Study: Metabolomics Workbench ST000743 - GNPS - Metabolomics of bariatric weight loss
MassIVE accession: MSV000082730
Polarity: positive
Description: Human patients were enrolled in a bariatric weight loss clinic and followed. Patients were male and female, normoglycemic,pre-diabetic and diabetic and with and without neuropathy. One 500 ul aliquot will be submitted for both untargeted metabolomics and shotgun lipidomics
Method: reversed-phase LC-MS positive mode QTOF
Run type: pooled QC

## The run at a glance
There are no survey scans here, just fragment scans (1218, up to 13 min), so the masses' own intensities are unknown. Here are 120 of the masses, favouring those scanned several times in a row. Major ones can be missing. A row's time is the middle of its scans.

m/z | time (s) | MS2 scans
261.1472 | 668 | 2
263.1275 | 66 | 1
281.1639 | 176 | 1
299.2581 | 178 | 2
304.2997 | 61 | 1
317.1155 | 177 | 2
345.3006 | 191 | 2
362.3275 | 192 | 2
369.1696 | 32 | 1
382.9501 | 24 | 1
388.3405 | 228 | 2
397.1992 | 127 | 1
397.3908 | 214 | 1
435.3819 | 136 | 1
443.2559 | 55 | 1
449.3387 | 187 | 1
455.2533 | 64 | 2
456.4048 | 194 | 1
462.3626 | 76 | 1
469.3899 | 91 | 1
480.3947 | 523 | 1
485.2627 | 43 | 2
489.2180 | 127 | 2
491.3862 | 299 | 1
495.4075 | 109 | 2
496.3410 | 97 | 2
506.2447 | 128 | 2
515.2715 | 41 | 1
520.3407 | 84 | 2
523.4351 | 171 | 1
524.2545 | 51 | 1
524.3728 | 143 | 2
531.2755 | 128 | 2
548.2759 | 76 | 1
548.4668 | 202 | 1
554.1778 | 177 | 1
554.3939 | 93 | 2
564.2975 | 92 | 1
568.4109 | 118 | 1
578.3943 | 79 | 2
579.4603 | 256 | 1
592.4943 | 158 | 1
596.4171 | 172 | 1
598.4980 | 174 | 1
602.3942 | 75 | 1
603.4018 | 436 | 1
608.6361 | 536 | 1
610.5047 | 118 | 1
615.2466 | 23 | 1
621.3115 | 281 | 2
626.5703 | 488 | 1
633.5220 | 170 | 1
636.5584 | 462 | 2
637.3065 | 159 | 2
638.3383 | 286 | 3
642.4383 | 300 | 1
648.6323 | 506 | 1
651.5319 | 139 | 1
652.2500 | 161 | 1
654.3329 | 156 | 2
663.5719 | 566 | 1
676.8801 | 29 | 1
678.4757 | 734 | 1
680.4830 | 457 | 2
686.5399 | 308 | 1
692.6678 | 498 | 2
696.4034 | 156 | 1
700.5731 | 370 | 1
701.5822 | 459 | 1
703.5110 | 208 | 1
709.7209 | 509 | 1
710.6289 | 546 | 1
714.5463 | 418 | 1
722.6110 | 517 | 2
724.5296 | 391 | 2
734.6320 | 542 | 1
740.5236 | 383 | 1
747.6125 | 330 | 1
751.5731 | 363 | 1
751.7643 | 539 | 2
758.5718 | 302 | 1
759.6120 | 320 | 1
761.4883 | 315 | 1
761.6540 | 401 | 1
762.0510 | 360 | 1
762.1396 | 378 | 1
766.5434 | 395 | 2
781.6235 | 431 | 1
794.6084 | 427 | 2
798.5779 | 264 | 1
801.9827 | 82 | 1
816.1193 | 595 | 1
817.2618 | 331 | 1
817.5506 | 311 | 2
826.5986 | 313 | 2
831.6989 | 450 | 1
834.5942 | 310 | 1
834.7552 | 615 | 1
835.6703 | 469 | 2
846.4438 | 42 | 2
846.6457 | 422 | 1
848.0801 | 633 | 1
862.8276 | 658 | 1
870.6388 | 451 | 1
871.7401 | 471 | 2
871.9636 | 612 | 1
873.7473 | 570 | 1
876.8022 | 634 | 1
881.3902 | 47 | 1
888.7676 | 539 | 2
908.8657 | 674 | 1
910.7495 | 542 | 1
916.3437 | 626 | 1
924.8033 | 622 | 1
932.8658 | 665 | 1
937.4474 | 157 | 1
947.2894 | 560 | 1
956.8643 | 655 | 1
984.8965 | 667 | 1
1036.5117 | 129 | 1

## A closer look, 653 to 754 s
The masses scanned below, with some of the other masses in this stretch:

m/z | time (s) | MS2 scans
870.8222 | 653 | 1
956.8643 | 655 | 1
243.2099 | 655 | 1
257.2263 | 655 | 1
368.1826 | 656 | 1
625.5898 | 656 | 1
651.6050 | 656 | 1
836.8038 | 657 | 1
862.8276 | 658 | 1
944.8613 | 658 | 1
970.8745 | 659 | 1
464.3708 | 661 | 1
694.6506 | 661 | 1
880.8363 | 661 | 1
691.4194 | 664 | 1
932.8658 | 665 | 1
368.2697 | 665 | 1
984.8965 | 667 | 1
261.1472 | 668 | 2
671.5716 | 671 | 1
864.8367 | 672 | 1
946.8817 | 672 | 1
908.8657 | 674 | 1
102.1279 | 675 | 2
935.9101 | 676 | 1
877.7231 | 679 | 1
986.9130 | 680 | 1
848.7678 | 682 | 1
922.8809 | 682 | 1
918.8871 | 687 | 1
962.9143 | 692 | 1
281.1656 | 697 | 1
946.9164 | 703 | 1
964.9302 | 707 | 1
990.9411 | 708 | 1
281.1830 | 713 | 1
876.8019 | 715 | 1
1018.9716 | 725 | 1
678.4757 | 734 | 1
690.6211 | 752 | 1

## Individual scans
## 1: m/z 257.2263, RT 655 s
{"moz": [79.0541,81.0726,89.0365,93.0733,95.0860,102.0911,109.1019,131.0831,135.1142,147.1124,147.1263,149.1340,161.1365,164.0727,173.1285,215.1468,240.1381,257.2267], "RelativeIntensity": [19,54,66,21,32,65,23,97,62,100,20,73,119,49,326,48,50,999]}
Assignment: Ion formula C19H29+; adduct and structure open. This scan alone may not settle the call.

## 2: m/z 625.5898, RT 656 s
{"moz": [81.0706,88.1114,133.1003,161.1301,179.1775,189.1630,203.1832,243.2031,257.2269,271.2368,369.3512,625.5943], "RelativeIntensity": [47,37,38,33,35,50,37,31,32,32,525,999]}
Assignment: [M+H]+ of C43H76O2; a weak lead is Cholesteryl palmitate, CCCCCCCCCCCCCCCC(=O)OC1CCC2(C)C(=CCC3C2CCC2(C)C(C(C)CCCC(C)C)CCC32)C1 or something close to it.
Assigned peaks:
- 625.5943 precursor
- 369.3512 C27H45+
- 257.2269 C19H29+
- 189.1630 C14H21+
- 133.1003 C10H13+
- 81.0706 C6H9+

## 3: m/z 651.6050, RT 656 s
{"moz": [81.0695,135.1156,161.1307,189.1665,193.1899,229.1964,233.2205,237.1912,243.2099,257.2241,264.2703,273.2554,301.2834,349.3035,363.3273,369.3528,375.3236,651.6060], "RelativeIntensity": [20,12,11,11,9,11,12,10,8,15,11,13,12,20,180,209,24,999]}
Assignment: A weak lead: CE 18:1, C45H78O2, [M+H]+.
Assigned peaks:
- 651.6060 precursor
- 375.3236 C25H43O2+
- 369.3528 C27H45+
- 363.3273 C24H43O2+
- 243.2099 C18H27+
- 229.1964 C17H25+
- 135.1156 C10H15+
- 81.0695 C6H9+

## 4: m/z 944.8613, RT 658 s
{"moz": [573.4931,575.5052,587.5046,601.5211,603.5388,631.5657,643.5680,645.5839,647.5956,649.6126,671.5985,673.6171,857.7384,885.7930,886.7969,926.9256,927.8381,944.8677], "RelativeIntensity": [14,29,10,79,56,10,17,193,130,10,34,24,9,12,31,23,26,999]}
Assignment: Ion formula C60H114NO6+; adduct and structure open.
Assigned peaks:
- 944.8677 precursor
- 927.8381 C60H111O6+ loss of NH3
- 886.7969 C57H106O6+•
- 885.7930 C57H105O6+ loss of C3H9N
- 671.5985 C44H79O4+
- 649.6126 C42H81O4+
- 647.5956 C42H79O4+
- 645.5839 C42H77O4+
- 643.5680 C42H75O4+
- 631.5657 C41H75O4+
- 601.5211 C39H69O4+
- 587.5046 C38H67O4+
- 575.5052 C37H67O4+

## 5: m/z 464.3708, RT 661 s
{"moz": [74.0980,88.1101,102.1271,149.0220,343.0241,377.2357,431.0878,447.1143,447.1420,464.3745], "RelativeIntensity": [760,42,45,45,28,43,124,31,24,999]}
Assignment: Tentative composition C28H50NO4+. This scan alone may not settle the call.

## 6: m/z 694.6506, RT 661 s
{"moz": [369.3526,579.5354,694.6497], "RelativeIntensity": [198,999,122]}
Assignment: Tentative composition C47H84NO2+. Class: Steroids and steroid derivatives.
Assigned peaks:
- 694.6497 precursor
- 579.5354 C40H69NO+•
- 369.3526 C27H45+

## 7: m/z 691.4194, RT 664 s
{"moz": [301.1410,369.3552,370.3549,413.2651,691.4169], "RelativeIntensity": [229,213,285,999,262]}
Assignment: Tentative composition C40H60NaO8+.
Assigned peaks:
- 691.4169 precursor
- 413.2651 C24H38NaO4+
- 301.1410 C16H22NaO4+

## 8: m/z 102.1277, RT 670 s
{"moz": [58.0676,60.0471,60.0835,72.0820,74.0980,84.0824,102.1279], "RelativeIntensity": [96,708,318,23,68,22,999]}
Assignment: Tentative composition C6H16N+.

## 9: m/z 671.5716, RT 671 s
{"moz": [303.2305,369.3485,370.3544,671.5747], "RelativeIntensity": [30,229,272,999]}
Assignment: A weak lead: CE 18:2, C45H76O2, [M+Na]+.

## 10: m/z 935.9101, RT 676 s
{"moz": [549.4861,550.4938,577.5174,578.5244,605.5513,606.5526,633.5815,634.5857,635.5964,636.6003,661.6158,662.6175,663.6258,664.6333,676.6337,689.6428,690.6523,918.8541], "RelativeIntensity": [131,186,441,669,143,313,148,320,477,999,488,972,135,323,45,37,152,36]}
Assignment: Tentative composition C59H119N2O5+. Another ion of the same compound would help confirm this.
Assigned peaks:
- 663.6258 C43H83O4+
- 635.5964 C41H79O4+

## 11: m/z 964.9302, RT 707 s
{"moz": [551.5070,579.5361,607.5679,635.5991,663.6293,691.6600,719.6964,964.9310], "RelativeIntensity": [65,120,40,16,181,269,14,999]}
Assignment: Lipid: TG 58:0 (C61H118O6, [M+NH4]+).
Assigned peaks:
- 964.9310 precursor
- 691.6600 C45H87O4+
- 663.6293 C43H83O4+
- 635.5991 C41H79O4+
- 607.5679 C39H75O4+
- 579.5361 C37H71O4+

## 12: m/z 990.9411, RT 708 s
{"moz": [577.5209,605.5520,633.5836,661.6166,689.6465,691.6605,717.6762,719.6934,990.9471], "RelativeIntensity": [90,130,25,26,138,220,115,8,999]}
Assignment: [M+NH4]+ of TG 60:1, C63H120O6 (rule-based lipid annotation).
Assigned peaks:
- 990.9471 precursor
- 717.6762 C47H89O4+
- 691.6605 C45H87O4+
- 689.6465 C45H85O4+
- 661.6166 C43H81O4+
- 633.5836 C41H77O4+
- 605.5520 C39H73O4+
- 577.5209 C37H69O4+

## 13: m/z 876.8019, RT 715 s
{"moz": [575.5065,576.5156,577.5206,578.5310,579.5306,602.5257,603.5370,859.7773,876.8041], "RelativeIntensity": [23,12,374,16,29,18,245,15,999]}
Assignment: triacylglycerol; TG 52:2; C55H102O6; [M+NH4]+. Sum composition; the individual chains are not resolved.
Assigned peaks:
- 876.8041 precursor
- 603.5370 C39H71O4+
- 579.5306 C37H71O4+
- 577.5206 C37H69O4+
- 575.5065 C37H67O4+

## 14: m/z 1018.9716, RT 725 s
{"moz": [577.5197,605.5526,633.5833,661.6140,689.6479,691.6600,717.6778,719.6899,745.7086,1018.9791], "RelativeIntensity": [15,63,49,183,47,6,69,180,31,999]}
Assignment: triacylglycerol; TG 62:1; C65H124O6; [M+NH4]+.
Assigned peaks:
- 1018.9791 precursor
- 745.7086 C49H93O4+
- 719.6899 C47H91O4+
- 717.6778 C47H89O4+
- 689.6479 C45H85O4+
- 661.6140 C43H81O4+
- 633.5833 C41H77O4+
- 605.5526 C39H73O4+
- 577.5197 C37H69O4+

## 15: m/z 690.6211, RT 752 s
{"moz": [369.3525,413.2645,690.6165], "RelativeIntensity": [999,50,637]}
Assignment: CE 20:4, C47H76O2, [M+NH4]+; cholesteryl ester by its class-specific fragments.
Assigned peaks:
- 690.6165 precursor
- 369.3525 C27H45+

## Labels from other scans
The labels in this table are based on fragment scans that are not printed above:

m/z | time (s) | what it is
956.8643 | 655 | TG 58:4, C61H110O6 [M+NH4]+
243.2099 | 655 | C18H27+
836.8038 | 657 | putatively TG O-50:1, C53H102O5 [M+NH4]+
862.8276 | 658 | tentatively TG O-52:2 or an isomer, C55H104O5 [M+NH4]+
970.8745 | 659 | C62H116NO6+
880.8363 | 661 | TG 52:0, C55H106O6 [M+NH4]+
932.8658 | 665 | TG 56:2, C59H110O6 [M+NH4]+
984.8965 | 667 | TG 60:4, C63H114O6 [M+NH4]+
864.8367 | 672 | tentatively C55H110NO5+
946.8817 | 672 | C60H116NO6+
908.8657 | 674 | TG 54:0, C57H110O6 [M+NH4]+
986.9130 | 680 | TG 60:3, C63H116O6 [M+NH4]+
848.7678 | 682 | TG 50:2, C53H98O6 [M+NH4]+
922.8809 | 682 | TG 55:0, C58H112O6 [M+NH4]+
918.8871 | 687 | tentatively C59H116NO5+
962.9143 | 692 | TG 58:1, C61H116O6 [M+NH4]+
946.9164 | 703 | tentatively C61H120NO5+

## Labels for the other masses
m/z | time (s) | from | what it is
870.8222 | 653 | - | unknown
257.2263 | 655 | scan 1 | probably C19H29+
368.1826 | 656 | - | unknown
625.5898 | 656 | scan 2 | tentatively Cholesteryl palmitate or an isomer, C43H76O2 [M+H]+
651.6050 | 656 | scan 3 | tentatively CE 18:1, C45H78O2 [M+H]+
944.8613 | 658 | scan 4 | C60H114NO6+
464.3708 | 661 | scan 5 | tentatively C28H50NO4+
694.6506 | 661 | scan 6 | tentatively C47H84NO2+
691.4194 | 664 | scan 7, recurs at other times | tentatively C40H60NaO8+ (perhaps background, or a peak's tail)
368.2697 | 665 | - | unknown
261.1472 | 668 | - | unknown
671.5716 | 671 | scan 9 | tentatively CE 18:2, C45H76O2 [M+Na]+
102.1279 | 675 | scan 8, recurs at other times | tentatively C6H16N+ (perhaps background, or a peak's tail)
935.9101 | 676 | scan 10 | tentatively C59H119N2O5+
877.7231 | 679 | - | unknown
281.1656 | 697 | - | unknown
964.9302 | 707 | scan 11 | TG 58:0, C61H118O6 [M+NH4]+
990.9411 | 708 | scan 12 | TG 60:1, C63H120O6 [M+NH4]+
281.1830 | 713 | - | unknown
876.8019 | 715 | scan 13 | TG 52:2, C55H102O6 [M+NH4]+
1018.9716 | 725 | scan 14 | TG 62:1, C65H124O6 [M+NH4]+
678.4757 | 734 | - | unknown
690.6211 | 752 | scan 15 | CE 20:4, C47H76O2 [M+NH4]+